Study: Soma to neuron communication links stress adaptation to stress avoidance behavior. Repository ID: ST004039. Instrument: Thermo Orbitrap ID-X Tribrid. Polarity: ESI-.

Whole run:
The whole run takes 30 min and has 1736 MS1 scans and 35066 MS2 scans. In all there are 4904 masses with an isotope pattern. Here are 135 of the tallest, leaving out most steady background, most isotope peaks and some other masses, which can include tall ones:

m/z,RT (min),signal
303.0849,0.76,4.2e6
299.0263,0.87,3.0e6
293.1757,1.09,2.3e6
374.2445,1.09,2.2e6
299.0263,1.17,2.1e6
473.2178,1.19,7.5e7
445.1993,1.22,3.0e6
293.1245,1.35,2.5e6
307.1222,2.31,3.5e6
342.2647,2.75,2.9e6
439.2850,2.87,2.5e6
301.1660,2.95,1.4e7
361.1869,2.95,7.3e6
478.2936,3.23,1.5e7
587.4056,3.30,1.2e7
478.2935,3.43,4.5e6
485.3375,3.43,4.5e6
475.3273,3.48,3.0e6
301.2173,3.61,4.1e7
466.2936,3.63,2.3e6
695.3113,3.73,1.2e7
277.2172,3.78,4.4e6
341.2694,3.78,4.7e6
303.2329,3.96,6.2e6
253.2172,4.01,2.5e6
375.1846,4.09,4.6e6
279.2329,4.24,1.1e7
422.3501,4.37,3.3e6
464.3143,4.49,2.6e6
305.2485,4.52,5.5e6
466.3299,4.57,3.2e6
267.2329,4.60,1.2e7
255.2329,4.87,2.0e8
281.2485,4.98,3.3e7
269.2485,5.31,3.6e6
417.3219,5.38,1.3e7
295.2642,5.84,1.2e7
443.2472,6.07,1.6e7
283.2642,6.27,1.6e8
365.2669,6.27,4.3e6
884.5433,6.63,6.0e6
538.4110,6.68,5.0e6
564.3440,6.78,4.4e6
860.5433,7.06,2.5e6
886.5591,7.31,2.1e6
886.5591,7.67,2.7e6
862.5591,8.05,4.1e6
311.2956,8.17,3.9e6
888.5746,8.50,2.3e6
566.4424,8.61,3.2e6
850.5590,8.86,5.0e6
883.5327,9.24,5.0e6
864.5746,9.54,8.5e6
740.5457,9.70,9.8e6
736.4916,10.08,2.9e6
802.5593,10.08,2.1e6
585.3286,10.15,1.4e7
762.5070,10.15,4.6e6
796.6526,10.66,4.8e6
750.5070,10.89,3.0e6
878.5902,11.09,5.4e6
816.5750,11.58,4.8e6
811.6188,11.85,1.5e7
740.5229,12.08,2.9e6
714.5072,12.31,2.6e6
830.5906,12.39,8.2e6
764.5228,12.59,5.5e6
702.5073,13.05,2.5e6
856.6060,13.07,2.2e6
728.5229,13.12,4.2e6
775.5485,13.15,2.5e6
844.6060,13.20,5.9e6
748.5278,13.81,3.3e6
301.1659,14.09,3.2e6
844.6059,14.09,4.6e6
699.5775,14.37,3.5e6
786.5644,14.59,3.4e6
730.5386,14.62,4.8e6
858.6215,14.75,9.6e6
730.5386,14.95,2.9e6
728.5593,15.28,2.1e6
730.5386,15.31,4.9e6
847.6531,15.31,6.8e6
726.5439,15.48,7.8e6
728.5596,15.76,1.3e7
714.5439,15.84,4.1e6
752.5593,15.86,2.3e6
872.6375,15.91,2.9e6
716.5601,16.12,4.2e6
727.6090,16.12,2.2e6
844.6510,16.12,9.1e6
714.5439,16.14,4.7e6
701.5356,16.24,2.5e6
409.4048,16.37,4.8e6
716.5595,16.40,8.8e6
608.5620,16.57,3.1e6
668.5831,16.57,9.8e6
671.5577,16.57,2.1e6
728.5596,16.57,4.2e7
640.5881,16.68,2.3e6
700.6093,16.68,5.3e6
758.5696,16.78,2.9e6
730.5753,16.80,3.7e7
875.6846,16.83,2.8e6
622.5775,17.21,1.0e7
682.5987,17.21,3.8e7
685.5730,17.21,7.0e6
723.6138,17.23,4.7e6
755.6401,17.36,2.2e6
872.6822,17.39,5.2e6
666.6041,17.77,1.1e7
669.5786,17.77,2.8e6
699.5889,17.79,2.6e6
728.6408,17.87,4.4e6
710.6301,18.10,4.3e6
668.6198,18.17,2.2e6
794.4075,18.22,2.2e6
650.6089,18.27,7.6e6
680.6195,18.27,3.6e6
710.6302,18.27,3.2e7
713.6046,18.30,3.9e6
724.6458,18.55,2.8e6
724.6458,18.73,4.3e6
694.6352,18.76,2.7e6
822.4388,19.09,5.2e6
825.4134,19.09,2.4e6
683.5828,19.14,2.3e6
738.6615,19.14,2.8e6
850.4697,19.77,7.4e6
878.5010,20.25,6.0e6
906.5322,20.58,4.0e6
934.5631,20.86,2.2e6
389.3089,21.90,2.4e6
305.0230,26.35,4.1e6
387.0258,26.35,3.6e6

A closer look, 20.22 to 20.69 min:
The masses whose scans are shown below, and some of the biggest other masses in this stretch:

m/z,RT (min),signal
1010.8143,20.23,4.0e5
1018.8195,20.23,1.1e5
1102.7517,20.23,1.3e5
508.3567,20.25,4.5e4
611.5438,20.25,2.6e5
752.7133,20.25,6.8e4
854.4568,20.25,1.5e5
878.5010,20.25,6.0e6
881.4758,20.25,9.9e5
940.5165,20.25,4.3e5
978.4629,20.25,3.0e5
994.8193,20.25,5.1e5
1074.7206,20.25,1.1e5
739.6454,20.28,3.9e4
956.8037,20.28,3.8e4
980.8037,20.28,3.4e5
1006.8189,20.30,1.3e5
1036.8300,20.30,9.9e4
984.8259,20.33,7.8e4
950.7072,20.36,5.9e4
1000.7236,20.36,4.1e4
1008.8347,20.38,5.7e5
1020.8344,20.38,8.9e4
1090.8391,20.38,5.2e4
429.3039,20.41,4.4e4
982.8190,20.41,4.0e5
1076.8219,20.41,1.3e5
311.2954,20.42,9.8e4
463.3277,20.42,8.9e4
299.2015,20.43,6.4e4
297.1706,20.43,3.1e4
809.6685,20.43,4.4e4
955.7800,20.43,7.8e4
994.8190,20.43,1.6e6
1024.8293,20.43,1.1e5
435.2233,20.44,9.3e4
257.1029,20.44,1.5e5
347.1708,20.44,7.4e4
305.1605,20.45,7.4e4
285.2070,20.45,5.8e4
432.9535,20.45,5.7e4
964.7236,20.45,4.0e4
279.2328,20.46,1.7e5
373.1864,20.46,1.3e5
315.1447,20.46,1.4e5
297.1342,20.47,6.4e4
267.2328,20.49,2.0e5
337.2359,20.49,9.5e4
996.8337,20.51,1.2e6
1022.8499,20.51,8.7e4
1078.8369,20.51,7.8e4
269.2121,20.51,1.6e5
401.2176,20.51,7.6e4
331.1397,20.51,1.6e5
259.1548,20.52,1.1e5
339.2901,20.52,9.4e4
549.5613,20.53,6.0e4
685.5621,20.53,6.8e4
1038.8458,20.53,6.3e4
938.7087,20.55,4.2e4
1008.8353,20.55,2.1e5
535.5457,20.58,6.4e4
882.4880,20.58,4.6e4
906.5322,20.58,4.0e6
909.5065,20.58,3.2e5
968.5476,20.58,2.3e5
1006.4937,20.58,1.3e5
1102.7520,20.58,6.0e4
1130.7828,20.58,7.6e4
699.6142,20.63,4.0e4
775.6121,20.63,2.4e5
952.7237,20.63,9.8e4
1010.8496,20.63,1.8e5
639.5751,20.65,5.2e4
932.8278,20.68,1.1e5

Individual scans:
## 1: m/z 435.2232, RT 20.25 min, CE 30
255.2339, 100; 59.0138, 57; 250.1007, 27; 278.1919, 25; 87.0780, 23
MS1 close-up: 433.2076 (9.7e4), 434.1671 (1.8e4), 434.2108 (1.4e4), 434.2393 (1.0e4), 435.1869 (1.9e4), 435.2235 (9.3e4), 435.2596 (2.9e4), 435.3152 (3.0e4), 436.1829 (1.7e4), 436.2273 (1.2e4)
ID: Tentative composition C20H35O10-. This ion alone may not settle the call. Estimated probability 0.79.
Annotated peaks: 255.2339 = C16H31O2- | 59.0138 = C2H3O2-

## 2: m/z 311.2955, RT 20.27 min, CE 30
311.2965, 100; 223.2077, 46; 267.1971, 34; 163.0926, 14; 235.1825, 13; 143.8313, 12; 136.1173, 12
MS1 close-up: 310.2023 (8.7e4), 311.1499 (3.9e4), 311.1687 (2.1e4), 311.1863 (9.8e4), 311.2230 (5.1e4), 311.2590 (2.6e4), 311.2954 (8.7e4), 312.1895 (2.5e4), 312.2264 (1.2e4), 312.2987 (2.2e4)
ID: Tentative composition C20H39O2-. The spectrum may be mixed.

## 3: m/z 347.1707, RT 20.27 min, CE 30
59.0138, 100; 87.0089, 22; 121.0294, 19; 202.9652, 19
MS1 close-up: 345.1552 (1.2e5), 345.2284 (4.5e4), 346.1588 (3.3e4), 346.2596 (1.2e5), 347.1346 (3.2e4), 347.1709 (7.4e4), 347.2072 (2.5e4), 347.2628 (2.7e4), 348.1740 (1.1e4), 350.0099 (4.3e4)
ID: Composition C16H27O8-; not identified further. Estimated probability 0.98.
Annotated peaks: 121.0294 = C7H5O2- | 87.0089 = C3H3O3- | 59.0138 = C2H3O2-

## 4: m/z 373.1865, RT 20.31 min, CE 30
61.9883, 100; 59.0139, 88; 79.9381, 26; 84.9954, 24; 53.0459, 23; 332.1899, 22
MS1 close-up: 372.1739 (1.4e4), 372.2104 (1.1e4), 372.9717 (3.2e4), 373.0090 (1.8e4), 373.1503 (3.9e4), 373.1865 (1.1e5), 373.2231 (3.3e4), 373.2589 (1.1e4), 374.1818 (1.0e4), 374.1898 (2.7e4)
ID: Tentative composition C18H29O8-. This scan alone may not settle the call. Some main peaks are unassigned, so the spectrum may be mixed. The spectrum may be mixed.

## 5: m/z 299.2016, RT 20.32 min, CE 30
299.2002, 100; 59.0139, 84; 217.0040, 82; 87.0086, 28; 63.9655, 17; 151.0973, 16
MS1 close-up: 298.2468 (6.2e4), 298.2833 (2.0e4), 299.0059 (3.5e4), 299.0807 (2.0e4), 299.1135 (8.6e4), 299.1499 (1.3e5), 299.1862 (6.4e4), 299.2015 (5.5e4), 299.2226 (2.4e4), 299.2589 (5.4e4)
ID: No confident formula. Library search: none. The spectrum may be mixed.

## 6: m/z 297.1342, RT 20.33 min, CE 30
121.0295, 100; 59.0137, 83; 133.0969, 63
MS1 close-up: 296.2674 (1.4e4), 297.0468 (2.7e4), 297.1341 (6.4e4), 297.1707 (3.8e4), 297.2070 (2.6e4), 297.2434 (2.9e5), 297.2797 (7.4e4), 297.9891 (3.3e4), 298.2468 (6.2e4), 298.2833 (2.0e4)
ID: Tentative composition C15H21O6-. Estimated probability 0.85. The spectrum may be mixed.
Annotated peaks: 121.0295 = C7H5O2- | 59.0137 = C2H3O2-

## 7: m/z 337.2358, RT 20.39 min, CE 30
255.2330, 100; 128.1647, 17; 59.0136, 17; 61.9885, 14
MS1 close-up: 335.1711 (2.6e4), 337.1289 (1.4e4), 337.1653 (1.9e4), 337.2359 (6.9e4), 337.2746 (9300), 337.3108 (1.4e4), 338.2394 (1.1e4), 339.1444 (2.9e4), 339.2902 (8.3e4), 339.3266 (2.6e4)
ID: Composition C18H34NaO4-; not identified further. This ion alone may not settle the call. Estimated probability 0.93.
Annotated peaks: 255.2330 = C16H31O2- (C2H3NaO2 lost) | 59.0136 = C2H3O2-

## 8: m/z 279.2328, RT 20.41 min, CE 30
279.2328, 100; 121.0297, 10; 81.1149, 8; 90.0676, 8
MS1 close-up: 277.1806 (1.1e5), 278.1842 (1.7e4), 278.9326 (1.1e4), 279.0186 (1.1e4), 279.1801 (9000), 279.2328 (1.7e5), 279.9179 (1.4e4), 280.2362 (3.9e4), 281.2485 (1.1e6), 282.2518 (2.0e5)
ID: Composition C18H31O2-; not identified further. This ion alone may not settle the call.

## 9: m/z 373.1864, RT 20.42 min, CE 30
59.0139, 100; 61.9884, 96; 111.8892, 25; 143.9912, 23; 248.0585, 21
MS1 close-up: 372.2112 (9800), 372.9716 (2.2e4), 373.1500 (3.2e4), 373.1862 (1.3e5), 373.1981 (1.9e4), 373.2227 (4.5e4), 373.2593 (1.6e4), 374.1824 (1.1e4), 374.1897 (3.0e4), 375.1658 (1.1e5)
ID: Tentative composition C18H29O8-. Some main peaks are unassigned, so the spectrum may be mixed. The spectrum may be mixed.

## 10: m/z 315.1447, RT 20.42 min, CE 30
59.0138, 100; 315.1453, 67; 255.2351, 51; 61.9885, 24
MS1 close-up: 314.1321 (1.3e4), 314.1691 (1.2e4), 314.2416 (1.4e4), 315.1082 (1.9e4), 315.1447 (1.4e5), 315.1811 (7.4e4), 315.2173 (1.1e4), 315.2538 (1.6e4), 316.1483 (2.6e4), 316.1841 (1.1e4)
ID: Composition C15H23O7-; not identified further. This scan alone may not settle the call. Estimated probability 0.93.
Annotated peaks: 315.1453 = C15H23O7- (precursor) | 59.0138 = C2H3O2-

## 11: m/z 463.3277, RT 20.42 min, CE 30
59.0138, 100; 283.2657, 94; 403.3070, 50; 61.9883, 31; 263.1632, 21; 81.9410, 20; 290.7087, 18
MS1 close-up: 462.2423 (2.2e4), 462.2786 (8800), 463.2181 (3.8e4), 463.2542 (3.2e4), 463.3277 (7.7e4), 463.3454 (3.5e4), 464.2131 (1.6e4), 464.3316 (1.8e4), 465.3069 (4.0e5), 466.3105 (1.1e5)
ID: Composition C24H47O8-; not identified further. This ion alone may not settle the call. The spectrum may be mixed.

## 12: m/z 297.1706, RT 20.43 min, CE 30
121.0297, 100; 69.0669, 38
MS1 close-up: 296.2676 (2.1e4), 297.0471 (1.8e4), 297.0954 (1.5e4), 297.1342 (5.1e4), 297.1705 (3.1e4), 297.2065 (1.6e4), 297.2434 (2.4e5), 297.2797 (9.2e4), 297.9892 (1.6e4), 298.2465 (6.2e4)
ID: Tentative composition C16H25O5-. This ion alone may not settle the call. Estimated probability 0.85. The spectrum may be mixed.
Annotated peaks: 121.0297 = C7H5O2-

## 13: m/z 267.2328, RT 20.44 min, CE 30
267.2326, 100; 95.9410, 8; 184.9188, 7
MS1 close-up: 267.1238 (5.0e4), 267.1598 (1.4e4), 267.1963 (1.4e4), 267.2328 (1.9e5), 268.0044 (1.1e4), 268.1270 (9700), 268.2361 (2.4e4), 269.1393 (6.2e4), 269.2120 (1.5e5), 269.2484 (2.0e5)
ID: Tentative composition C17H31O2-. This ion alone may not settle the call.

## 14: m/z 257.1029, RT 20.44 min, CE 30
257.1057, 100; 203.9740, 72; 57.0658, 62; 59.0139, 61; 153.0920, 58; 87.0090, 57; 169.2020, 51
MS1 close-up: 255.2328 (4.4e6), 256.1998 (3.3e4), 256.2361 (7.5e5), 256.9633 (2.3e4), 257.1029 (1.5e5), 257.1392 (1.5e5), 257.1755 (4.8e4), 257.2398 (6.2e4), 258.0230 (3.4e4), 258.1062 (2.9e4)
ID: Composition C12H17O6-; not identified further. This scan alone may not settle the call. The spectrum may be mixed.

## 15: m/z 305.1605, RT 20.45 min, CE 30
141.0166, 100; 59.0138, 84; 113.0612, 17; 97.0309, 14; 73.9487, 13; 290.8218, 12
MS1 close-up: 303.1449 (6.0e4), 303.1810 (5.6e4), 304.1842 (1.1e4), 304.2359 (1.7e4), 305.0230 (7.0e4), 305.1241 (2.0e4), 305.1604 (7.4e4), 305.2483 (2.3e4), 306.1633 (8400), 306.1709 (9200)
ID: Tentative composition C14H25O7-. This scan alone may not settle the call. The spectrum may be mixed.

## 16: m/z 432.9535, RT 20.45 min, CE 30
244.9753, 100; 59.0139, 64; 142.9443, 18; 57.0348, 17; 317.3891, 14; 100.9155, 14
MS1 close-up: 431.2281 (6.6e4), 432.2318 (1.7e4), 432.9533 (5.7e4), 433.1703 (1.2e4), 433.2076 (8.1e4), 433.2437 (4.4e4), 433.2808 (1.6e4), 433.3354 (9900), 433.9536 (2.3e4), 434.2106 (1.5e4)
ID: Likely inorganic or metal-containing ion. This scan alone may not settle the call. Estimated probability 0.78. The spectrum may be mixed.

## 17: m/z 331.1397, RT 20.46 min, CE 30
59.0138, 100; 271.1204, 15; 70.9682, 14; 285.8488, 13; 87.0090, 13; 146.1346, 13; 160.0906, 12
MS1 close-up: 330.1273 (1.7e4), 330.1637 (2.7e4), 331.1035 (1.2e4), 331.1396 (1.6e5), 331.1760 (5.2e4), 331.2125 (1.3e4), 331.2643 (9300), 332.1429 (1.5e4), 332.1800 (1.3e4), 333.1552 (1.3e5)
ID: Tentative composition C15H23O8-. Estimated probability 0.65.
Annotated peaks: 87.0090 = C3H3O3- | 59.0138 = C2H3O2-

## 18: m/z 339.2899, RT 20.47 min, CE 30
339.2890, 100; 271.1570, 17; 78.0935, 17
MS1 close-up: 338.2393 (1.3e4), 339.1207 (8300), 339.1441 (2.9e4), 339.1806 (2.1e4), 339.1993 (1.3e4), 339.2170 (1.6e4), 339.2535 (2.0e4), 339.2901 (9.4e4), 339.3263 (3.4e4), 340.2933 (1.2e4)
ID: Composition C21H39O3-; not identified further. This scan alone may not settle the call. The spectrum may be mixed.

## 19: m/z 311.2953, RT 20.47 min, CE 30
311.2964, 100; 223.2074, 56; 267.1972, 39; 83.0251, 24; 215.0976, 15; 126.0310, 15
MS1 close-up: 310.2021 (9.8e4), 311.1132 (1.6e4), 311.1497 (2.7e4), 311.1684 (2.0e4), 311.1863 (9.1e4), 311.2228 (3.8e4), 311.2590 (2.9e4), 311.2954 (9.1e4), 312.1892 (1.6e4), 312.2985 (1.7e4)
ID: Composition C20H39O2-; not identified further. The spectrum may be mixed.

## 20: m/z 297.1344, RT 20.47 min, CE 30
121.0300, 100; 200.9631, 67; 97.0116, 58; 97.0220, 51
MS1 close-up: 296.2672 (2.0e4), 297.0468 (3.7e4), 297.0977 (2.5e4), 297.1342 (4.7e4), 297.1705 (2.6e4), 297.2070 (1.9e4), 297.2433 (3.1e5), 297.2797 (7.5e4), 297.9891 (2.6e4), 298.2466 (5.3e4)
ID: Tentative composition C15H21O6-. This scan alone may not settle the call. The spectrum may be mixed.

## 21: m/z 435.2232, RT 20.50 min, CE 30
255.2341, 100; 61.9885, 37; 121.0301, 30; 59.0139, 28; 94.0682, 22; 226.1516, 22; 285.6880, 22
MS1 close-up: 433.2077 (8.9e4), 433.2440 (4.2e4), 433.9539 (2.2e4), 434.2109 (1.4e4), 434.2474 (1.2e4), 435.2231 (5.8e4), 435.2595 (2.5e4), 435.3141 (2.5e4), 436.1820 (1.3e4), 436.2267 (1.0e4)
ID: Tentative composition C20H35O10-. This ion alone may not settle the call.

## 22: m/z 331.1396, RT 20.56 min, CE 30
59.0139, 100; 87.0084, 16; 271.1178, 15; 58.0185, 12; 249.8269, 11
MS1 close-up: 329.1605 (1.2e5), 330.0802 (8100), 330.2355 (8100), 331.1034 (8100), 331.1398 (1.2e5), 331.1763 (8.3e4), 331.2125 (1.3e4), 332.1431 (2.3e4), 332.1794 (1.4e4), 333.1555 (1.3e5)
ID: Composition C15H23O8-; not identified further. Estimated probability 0.99.
Annotated peaks: 271.1178 = C13H19O6- (C2H4O2 lost) | 87.0084 = C3H3O3- | 59.0139 = C2H3O2-

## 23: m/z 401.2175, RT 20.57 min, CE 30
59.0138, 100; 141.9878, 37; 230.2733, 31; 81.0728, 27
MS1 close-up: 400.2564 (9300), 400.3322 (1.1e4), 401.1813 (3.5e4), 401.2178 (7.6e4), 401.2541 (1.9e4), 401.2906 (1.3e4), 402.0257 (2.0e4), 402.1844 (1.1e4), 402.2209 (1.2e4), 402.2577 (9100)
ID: Composition C20H33O8-; not identified further. Estimated probability 0.92.
Annotated peaks: 59.0138 = C2H3O2-

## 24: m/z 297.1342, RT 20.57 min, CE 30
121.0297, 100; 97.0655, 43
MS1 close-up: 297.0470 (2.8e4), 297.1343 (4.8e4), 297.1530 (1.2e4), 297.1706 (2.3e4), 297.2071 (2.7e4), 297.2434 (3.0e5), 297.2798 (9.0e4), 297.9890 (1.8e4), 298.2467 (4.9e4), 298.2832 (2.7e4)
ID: Composition C15H21O6-; not identified further. Estimated probability 0.94.
Annotated peaks: 121.0297 = C7H5O2- | 97.0655 = C6H9O-

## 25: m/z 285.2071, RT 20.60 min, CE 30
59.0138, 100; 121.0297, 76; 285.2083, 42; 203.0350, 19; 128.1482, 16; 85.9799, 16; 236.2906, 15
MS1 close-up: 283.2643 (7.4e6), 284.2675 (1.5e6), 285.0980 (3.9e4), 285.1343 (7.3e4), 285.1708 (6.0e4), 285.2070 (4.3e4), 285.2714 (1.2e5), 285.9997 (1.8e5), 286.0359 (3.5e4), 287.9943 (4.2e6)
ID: Composition C16H29O4-; not identified further. Estimated probability 1.00.
Annotated peaks: 285.2083 = C16H29O4- (precursor) | 121.0297 = C7H5O2- | 59.0138 = C2H3O2-

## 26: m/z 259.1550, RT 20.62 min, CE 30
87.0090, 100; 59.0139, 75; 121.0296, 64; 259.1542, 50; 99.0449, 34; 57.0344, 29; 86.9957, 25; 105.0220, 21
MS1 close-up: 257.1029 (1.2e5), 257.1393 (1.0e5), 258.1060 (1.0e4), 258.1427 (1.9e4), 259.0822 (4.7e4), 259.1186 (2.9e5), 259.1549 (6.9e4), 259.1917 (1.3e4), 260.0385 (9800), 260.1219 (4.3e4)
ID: Composition C13H23O5-; not identified further. Estimated probability 1.00.
Annotated peaks: 259.1542 = C13H23O5- (precursor) | 121.0296 = C7H5O2- | 99.0449 = C5H7O2- | 87.0090 = C3H3O3- | 59.0139 = C2H3O2- | 57.0344 = C3H5O-

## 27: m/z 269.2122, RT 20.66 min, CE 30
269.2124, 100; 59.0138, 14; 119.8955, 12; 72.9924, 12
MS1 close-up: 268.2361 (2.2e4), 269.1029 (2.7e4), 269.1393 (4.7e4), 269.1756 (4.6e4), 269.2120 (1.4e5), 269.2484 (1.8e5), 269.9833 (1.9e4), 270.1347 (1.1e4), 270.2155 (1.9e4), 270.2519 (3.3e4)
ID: Composition C16H29O3-; not identified further. Estimated probability 0.92.
Annotated peaks: 269.2124 = C16H29O3- (precursor) | 72.9924 = C2HO3- | 59.0138 = C2H3O2-

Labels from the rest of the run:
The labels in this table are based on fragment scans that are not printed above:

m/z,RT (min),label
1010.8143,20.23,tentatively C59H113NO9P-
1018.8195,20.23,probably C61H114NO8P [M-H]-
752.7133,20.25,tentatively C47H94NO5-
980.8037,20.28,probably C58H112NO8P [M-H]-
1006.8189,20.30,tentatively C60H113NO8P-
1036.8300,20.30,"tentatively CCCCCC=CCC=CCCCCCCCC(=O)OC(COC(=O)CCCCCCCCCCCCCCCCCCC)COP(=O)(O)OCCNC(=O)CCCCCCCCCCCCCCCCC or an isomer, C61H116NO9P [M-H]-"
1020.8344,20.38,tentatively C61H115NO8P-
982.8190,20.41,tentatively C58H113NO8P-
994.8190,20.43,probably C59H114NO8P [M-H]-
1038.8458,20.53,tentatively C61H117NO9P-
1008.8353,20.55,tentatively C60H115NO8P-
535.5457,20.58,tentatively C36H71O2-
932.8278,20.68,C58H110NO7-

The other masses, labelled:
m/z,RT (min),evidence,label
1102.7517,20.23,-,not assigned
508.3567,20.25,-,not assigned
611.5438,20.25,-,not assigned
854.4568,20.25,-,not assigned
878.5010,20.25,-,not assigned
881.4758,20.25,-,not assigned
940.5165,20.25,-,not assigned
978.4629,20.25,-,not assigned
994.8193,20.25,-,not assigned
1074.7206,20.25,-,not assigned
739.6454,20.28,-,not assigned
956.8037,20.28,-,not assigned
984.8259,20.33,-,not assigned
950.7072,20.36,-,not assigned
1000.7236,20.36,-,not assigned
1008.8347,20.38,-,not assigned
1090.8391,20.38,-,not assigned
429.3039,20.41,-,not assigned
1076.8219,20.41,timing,probably [M-H+CH3COONa]- of the molecule that gives 994.8190 (C59H114NO8P)
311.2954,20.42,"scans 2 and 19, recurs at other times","tentatively C20H39O2- (the spectrum may be mixed) (perhaps background, or a peak's tail)"
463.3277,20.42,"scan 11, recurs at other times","probably C24H47O8- (the spectrum may be mixed) (perhaps background, or a peak's tail)"
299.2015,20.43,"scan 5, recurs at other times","not assigned (perhaps background, or a peak's tail)"
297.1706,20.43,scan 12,tentatively C16H25O5- (the spectrum may be mixed)
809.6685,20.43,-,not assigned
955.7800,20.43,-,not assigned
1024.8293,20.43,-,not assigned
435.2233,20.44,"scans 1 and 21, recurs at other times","tentatively C20H35O10- (perhaps background, or a peak's tail)"
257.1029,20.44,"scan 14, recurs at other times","probably C12H17O6- (the spectrum may be mixed) (perhaps background, or a peak's tail)"
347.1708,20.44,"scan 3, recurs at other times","C16H27O8- (perhaps background, or a peak's tail)"
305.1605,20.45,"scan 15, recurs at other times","tentatively C14H25O7- (the spectrum may be mixed) (perhaps background, or a peak's tail)"
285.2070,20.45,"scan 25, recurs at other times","C16H29O4- (perhaps background, or a peak's tail)"
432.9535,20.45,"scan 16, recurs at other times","probably an inorganic or metal-containing ion (perhaps background, or a peak's tail)"
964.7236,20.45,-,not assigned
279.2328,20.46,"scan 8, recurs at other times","probably C18H31O2- (perhaps background, or a peak's tail)"
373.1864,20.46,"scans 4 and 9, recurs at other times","tentatively C18H29O8- (the spectrum may be mixed) (perhaps background, or a peak's tail)"
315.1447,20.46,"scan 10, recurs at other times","probably C15H23O7- (perhaps background, or a peak's tail)"
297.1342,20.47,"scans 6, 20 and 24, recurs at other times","tentatively C15H21O6- (the spectrum may be mixed) (perhaps background, or a peak's tail)"
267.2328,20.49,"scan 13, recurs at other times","tentatively C17H31O2- (perhaps background, or a peak's tail)"
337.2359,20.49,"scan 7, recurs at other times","probably C18H34NaO4- (perhaps background, or a peak's tail)"
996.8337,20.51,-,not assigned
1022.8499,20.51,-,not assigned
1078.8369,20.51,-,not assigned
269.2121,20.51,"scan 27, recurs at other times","C16H29O3- (perhaps background, or a peak's tail)"
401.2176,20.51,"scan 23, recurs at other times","C20H33O8- (perhaps background, or a peak's tail)"
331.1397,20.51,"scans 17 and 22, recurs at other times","tentatively C15H23O8- (perhaps background, or a peak's tail)"
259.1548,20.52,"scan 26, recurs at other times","C13H23O5- (perhaps background, or a peak's tail)"
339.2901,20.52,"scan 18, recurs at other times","probably C21H39O3- (the spectrum may be mixed) (perhaps background, or a peak's tail)"
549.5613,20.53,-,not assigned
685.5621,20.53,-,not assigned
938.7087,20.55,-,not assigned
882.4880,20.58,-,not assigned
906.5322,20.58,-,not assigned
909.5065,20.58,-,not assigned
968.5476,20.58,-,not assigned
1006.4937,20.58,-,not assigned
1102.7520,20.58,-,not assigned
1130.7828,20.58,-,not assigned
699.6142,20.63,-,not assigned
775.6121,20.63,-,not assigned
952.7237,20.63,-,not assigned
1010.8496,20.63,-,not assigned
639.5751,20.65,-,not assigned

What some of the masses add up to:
- At 20.43 min, 2 masses probably come from one molecule, C59H114NO8P: 994.8190 [M-H]- and 1076.8219 [M-H+CH3COONa]-.